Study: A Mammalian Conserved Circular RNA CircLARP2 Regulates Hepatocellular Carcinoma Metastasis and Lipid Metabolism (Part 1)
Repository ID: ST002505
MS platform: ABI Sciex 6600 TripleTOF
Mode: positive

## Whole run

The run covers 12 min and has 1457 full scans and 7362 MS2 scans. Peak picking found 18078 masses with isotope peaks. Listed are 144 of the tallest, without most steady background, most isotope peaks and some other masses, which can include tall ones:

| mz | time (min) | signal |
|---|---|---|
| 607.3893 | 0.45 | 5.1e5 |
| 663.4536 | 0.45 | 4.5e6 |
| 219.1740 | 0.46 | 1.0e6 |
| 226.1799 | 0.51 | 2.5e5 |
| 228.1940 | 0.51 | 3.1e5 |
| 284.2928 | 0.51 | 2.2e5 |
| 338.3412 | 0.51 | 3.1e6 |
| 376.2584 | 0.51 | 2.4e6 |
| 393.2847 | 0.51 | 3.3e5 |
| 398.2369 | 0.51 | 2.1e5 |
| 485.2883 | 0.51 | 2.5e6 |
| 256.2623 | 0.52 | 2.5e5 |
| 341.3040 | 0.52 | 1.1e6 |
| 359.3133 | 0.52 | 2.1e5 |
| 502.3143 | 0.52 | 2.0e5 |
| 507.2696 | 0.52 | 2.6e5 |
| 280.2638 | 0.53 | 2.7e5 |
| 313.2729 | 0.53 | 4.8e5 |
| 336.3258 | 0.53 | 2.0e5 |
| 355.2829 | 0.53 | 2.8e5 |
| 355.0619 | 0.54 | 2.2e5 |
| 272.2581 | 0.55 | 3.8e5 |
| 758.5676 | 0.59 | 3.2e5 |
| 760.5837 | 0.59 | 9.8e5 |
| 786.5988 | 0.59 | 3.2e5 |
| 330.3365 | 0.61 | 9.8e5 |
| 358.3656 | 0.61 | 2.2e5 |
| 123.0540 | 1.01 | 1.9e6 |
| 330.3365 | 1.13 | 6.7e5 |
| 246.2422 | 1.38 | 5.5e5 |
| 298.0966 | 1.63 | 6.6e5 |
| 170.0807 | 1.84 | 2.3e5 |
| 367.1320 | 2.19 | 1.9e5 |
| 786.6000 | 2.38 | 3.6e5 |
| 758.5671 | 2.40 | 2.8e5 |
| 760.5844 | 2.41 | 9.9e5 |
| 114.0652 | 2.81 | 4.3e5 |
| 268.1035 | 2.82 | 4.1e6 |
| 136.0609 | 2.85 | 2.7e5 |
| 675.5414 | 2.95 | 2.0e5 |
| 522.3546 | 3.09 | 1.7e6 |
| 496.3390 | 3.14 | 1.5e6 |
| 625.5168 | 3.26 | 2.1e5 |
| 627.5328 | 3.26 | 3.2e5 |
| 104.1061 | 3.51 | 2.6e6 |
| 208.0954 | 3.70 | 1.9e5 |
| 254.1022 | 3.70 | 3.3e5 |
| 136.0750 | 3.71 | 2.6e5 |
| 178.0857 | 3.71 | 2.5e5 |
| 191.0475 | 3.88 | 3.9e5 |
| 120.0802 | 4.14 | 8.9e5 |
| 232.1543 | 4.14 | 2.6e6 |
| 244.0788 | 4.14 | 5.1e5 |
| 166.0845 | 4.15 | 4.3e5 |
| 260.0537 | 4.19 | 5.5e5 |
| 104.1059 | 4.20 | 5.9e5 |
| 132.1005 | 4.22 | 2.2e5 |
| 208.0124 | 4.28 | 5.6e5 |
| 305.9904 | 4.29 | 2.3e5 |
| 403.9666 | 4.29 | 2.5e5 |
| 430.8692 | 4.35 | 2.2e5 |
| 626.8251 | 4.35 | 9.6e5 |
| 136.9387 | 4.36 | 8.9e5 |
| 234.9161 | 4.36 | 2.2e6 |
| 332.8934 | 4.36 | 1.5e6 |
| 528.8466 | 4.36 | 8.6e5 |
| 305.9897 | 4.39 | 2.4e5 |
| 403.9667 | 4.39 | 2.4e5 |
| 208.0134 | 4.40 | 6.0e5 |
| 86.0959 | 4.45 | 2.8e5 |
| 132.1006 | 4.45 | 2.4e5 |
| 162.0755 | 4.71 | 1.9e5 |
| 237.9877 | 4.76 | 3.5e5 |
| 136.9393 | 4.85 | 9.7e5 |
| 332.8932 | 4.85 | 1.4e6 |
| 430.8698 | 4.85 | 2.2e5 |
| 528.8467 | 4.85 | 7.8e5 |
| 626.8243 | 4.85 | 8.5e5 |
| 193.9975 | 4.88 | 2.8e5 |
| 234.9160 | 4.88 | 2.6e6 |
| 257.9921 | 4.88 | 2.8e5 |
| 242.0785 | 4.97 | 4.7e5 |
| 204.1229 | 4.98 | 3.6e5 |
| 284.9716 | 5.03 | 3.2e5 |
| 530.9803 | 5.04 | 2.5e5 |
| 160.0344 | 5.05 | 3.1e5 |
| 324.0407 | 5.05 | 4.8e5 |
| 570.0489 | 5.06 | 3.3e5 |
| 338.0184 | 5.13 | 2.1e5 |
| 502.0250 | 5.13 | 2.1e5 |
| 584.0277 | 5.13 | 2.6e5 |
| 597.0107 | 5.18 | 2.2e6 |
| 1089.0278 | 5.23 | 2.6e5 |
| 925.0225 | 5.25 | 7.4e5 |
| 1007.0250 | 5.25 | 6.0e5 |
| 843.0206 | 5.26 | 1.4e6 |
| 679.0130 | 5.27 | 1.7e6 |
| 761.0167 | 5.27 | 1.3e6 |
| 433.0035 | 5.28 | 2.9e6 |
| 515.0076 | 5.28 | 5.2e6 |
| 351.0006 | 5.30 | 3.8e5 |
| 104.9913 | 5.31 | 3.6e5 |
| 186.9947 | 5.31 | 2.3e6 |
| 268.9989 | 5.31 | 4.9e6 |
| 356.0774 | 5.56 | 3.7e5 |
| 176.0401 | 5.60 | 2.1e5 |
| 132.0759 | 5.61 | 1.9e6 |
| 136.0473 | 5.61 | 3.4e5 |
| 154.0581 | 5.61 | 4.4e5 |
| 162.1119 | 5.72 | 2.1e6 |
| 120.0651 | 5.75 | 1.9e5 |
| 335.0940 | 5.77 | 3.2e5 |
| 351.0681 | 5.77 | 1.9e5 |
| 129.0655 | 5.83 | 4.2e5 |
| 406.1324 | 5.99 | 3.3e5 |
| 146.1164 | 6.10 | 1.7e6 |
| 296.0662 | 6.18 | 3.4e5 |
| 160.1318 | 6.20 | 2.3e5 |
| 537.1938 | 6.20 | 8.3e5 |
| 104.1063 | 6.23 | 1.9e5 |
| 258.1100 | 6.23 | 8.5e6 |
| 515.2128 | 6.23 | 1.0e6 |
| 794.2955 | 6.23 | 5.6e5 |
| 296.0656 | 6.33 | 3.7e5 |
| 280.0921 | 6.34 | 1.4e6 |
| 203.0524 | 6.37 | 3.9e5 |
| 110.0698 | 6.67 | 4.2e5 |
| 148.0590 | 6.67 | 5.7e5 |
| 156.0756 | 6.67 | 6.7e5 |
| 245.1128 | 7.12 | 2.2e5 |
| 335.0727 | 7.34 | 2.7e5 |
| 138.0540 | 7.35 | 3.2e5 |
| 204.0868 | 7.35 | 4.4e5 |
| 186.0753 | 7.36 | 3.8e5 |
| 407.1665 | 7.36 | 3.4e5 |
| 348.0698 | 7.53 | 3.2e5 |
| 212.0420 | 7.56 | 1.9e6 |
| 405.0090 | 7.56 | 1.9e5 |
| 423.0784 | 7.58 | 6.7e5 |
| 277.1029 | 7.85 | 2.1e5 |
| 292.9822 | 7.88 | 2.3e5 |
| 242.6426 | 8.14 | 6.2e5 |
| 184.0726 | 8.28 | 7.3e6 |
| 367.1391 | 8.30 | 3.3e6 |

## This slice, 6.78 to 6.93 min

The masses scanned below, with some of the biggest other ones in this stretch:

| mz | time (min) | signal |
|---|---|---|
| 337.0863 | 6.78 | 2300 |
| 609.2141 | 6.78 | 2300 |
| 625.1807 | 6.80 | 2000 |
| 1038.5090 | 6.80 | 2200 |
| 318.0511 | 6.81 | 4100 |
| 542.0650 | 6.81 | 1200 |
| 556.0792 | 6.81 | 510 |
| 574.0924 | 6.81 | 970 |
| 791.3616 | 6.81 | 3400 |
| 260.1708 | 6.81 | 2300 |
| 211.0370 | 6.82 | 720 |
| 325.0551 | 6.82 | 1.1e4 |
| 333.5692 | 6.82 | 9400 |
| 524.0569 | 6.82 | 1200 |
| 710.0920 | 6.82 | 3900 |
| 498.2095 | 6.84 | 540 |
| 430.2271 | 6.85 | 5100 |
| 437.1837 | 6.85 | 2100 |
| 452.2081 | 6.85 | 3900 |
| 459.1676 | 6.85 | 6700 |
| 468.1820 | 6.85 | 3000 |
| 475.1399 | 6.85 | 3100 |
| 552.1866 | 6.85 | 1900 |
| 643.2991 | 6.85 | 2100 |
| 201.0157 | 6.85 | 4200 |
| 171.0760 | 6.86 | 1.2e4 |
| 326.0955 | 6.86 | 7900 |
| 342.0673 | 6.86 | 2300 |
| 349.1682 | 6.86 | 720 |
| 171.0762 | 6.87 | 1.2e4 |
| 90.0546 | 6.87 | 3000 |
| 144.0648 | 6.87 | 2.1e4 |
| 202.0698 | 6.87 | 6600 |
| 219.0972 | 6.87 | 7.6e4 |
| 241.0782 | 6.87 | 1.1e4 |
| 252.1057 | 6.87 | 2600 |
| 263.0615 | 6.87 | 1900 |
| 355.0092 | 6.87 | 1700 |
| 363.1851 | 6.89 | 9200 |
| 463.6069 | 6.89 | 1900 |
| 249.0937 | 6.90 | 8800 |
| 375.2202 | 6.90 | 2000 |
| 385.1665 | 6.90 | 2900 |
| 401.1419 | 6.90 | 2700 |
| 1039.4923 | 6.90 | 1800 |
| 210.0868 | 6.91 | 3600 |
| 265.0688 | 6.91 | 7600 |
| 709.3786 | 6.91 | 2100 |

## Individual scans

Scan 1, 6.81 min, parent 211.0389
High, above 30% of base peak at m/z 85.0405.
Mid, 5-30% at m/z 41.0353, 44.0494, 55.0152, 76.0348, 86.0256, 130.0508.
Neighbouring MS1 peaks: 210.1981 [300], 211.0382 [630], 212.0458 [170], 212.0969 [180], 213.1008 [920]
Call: Fragments with one fitting formula: 85.0405 C3H5N2O+, 44.0494 C2H6N+.

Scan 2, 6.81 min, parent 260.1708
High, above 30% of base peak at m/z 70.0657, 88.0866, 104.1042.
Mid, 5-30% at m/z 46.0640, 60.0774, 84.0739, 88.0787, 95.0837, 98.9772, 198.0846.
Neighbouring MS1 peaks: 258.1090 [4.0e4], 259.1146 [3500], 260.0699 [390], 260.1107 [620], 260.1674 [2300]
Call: C10H22N5O3+; most likely C10H21N5O3 as [M+H]+. No structure assigned. Estimated probability 0.88. Likely class: Carboxylic acids and derivatives. This scan alone may not settle the call.
Peak formulas, by exact mass: 46.0640 C2H8N+; 70.0657 C4H8N+; 88.0866 C3H10N3+
Candidates for C10H21N5O3 [M+H]+, with the chance of each: CN(C)C(=N)NCCCC(N)C(=O)NCC(=O)O (in silico): 0.18; none of these: 0.82

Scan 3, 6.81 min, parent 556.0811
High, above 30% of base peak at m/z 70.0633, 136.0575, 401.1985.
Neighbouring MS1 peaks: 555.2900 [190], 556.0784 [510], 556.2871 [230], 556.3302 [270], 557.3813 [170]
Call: Ion formula probably C16H24N5O13P2+. Another ion of the same compound would help confirm this. The spectrum may be mixed.

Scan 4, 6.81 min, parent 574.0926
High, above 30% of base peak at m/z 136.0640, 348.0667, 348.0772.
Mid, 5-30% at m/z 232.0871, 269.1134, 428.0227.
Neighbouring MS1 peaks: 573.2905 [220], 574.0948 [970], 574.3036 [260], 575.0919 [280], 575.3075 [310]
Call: Ion formula probably C16H26N5O14P2+. Estimated probability 0.71. Likely class: Purine nucleotides. The spectrum may be mixed.

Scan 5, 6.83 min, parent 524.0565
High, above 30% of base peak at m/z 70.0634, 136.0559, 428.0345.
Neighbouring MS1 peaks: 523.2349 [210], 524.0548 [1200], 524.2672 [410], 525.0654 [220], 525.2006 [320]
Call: Ion formula C15H20N5O12P2+; adduct and structure open. Another ion of the same compound would help confirm this. Estimated probability 0.94.

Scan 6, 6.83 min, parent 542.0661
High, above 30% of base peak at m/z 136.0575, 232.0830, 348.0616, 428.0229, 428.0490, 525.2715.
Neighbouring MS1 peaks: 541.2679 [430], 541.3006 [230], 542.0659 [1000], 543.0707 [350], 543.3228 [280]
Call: C15H22N5O13P2+; most likely C15H21N5O13P2 as [M+H]+. No structure assigned. Estimated probability 0.70. Likely class: Purine nucleotides.

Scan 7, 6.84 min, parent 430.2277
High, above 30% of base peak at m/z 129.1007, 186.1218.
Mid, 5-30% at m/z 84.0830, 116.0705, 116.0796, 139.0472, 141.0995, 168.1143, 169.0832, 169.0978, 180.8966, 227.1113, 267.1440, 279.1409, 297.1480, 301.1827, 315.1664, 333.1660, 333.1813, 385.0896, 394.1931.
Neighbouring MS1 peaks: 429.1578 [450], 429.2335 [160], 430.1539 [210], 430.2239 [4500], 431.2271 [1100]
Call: C18H32N5O7+; most likely C18H31N5O7 as [M+H]+. No structure assigned. This scan alone may not settle the call. Estimated probability 0.85.
Peak formulas, by exact mass: 116.0705 C5H10NO2+; 169.0832 C4H13N2O5+; 169.0978 C8H13N2O2+; 186.1218 C8H16N3O2+; 227.1113 C8H19O7+; 279.1409 C12H23O7+; 315.1664 C13H23N4O5+; 333.1660 C14H25N2O7+ (C4H7N3 lost)
Candidates for C18H31N5O7 [M+H]+, with the chance of each: NCCCCC(NC(=O)CNC(=O)C(N)CCC(=O)O)C(=O)N1CCCC1C(=O)O (in silico): 0.07; NCCCCC(N)C(=O)NCC(=O)NC(CCC(=O)O)C(=O)N1CCCC1C(=O)O (in silico): 0.03; none of these: 0.90

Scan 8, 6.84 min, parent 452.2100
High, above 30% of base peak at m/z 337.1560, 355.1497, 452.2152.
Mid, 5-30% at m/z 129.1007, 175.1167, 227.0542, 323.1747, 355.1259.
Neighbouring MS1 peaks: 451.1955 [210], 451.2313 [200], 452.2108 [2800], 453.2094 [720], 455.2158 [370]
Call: Appears at about the same time as scan 7, and together they fit one molecule, C18H31N5O7, as [M+H]+ there and [M+Na]+ here. The ion is then C18H31N5NaO7+.

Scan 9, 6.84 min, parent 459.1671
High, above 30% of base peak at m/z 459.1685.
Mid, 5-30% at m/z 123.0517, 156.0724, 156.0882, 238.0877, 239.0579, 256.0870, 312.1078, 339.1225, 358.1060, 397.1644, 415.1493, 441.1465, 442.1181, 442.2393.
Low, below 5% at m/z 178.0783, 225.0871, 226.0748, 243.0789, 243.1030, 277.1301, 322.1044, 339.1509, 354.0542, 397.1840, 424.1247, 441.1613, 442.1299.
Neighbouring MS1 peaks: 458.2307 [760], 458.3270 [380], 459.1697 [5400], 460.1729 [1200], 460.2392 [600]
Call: Likely CC(NC(=O)CCC(N)C(=O)O)C(=O)O (C8H14N2O5, [2M+Na]+). Estimated probability 0.75. Likely class: Carboxylic acids and derivatives. Another ion of the same compound would help confirm this.
Peak formulas, by exact mass: 238.0877 C15H12NO2+; 322.1044 C14H16N3O6+; 339.1225 C11H24NaO10+; 441.1613 C16H26N4NaO9+ (H2O lost); 459.1685 C16H28N4NaO10+ precursor

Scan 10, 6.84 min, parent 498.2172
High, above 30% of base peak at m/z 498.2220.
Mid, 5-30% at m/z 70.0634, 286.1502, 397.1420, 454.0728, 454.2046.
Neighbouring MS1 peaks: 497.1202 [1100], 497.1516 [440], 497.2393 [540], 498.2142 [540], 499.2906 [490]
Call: Ion formula probably C19H33N5NaO9+. Another ion of the same compound would help confirm this. Estimated probability 0.63. The spectrum may be mixed.

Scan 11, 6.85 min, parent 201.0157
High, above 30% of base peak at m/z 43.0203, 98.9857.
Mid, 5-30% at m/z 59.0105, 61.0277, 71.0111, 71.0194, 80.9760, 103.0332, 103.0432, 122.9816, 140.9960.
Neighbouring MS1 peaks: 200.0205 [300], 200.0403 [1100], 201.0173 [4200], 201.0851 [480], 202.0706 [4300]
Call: C4H10O7P+; most likely C4H9O7P as [M+H]+. No structure assigned. Some main peaks are unassigned, so the spectrum may be mixed.

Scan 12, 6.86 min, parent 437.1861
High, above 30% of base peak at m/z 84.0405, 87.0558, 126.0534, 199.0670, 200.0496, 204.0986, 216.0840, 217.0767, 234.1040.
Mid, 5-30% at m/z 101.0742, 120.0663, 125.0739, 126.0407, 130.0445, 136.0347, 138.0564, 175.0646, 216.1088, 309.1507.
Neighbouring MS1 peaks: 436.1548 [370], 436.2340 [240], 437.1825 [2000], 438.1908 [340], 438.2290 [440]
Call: Appears at about the same time as scan 9, and together they fit one molecule, C8H14N2O5, as [2M+Na]+ there and [2M+H]+ here. Likely CC(NC(=O)CCC(N)C(=O)O)C(=O)O (C8H14N2O5, [2M+H]+). Estimated probability 0.73. Likely class: Carboxylic acids and derivatives. Another ion of the same compound would help confirm this.
Peak formulas, by exact mass: 87.0558 C3H7N2O+; 120.0663 C4H10NO3+; 126.0407 C2H8NO5+; 138.0564 C7H8NO2+; 204.0986 C7H14N3O4+; 216.0840 C4H14N3O7+; 234.1040 C15H12N3+

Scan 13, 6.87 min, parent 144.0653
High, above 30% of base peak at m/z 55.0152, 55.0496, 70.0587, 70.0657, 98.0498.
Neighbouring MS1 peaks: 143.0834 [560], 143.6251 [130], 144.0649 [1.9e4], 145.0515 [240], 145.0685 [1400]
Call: Ion formula probably C6H10NO3+. Some main peaks are unassigned, so the spectrum may be mixed.

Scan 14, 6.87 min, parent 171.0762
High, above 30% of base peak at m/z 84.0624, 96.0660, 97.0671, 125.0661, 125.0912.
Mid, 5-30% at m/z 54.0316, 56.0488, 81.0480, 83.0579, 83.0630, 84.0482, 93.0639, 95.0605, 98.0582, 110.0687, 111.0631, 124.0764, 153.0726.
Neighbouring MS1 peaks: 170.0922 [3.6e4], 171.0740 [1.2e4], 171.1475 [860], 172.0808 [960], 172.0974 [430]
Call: Ion formula probably C7H11N2O3+. Some main peaks are unassigned, so the spectrum may be mixed.

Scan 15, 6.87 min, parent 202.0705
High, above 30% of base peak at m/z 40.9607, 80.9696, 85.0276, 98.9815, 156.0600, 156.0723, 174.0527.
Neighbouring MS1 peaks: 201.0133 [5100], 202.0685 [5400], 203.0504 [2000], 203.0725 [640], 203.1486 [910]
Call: Ion formula C8H12NO5+; adduct and structure open. Another ion of the same compound would help confirm this. Some main peaks are unassigned, so the spectrum may be mixed.

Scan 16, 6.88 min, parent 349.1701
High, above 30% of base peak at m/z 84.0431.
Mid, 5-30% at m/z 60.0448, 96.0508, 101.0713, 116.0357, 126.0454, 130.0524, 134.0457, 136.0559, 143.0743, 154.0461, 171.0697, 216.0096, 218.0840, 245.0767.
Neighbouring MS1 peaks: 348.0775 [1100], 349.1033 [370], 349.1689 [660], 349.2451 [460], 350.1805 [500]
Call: Fragments with one fitting formula: 101.0713 C4H9N2O+, 60.0448 C2H6NO+. The spectrum may be mixed.

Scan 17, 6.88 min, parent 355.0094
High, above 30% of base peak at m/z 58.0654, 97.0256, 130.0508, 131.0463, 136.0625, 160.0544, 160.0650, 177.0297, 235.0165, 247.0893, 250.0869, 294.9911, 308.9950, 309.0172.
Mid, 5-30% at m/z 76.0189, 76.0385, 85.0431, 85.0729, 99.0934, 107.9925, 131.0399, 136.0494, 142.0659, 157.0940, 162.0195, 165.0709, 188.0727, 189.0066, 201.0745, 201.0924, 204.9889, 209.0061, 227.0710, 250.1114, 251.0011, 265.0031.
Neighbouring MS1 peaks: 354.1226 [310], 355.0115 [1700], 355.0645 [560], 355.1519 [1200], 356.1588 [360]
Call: Losses from the precursor: C2H4O2 to 294.9911. Fragments with one fitting formula: 142.0659 C10H8N+, 76.0385 C2H6NO2+, 58.0654 C3H8N+. The spectrum may be mixed.

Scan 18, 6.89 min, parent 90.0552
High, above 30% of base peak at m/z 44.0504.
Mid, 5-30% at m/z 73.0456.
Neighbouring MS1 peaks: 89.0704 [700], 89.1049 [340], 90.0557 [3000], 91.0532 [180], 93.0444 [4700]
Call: Tentatively Alanine, CC(N)C(=O)O (C3H7NO2, [M+H]+). Estimated probability 0.61. Likely class: Carboxylic acids and derivatives. This scan alone may not settle the call.
Peak formulas, by exact mass: 44.0504 C2H6N+ (CH2O2 lost)
Candidates for C3H7NO2 [M+H]+, with the chance of each: Alanine, CC(N)C(=O)O: 0.61; Sarcosine, CNCC(=O)O: 0.05; none of these: 0.34

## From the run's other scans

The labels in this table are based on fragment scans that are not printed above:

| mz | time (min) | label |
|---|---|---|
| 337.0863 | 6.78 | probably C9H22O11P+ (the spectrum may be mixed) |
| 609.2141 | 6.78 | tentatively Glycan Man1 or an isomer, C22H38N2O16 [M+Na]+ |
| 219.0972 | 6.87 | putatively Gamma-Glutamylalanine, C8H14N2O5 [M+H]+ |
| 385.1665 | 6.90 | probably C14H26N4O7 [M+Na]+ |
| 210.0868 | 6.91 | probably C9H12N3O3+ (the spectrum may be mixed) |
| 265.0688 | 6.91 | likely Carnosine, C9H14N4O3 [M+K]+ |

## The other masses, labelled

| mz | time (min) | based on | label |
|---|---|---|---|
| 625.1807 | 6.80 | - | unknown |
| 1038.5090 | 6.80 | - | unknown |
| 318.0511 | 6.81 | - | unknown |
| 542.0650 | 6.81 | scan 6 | probably C15H21N5O13P2 [M+H]+ |
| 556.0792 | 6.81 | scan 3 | tentatively C16H24N5O13P2+ (the spectrum may be mixed) |
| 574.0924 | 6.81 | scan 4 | tentatively C16H26N5O14P2+ (the spectrum may be mixed) |
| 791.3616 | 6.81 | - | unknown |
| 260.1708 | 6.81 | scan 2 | probably C10H21N5O3 [M+H]+ |
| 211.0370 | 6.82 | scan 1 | unknown |
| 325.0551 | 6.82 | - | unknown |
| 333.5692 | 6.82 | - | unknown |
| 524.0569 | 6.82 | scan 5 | probably C15H20N5O12P2+ |
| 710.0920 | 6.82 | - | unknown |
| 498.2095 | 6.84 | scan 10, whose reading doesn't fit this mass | unknown |
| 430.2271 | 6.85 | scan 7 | probably C18H31N5O7 [M+H]+ |
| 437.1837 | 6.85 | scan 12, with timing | probably [2M+H]+ of the molecule that gives 459.1676 (likely CC(NC(=O)CCC(N)C(=O)O)C(=O)O) |
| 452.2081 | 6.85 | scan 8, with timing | probably [M+Na]+ of the molecule that gives 430.2271 (C18H31N5O7) |
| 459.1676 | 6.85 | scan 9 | likely CC(NC(=O)CCC(N)C(=O)O)C(=O)O, C8H14N2O5 [2M+Na]+ |
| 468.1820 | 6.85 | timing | probably [M+K]+ of the molecule that gives 430.2271 (C18H31N5O7) |
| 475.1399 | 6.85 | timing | probably [2M+K]+ of the molecule that gives 219.0972 (putatively Gamma-Glutamylalanine) |
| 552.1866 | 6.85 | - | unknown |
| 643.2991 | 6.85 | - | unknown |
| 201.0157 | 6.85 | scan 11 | probably C4H9O7P [M+H]+ (the spectrum may be mixed) |
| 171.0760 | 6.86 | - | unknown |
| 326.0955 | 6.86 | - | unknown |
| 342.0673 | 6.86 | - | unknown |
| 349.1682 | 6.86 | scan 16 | unknown |
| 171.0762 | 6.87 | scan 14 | tentatively C7H11N2O3+ (the spectrum may be mixed) |
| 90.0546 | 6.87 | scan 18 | tentatively Alanine, C3H7NO2 [M+H]+ |
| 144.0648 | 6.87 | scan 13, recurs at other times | tentatively C6H10NO3+ (the spectrum may be mixed) (perhaps background, or a peak's tail) |
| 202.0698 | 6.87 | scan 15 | probably C8H12NO5+ (the spectrum may be mixed) |
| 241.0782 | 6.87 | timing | probably [M+Na]+ of the molecule that gives 219.0972 (putatively Gamma-Glutamylalanine) |
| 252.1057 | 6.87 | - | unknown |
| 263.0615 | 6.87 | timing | probably [M+2Na-H]+ of the molecule that gives 219.0972 (putatively Gamma-Glutamylalanine) |
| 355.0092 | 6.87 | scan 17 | unknown |
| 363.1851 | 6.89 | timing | probably [M+H]+ of the molecule that gives 385.1665 (C14H26N4O7) |
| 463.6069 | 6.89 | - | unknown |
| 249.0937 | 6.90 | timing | probably [M+Na]+ of the molecule that gives 265.0688 (likely Carnosine) |
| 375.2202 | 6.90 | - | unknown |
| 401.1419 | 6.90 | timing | probably [M+K]+ of the molecule that gives 385.1665 (C14H26N4O7) |
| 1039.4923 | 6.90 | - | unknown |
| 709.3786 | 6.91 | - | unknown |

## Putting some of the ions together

- At 6.85 min, 2 masses probably come from one molecule, likely CC(NC(=O)CCC(N)C(=O)O)C(=O)O (C8H14N2O5): 459.1676 [2M+Na]+ and 437.1837 [2M+H]+.
- At 6.85 min, 3 masses probably come from one molecule, C18H31N5O7: 430.2271 [M+H]+, 452.2081 [M+Na]+ and 468.1820 [M+K]+.
- At 6.87 min, 4 masses probably come from one molecule, putatively Gamma-Glutamylalanine (C8H14N2O5): 219.0972 [M+H]+, 241.0782 [M+Na]+, 263.0615 [M+2Na-H]+ and 475.1399 [2M+K]+.
- At 6.90 min, 3 masses probably come from one molecule, C14H26N4O7: 385.1665 [M+Na]+, 363.1851 [M+H]+ and 401.1419 [M+K]+.
- At 6.91 min, 2 masses probably come from one molecule, likely Carnosine (C9H14N4O3): 265.0688 [M+K]+ and 249.0937 [M+Na]+.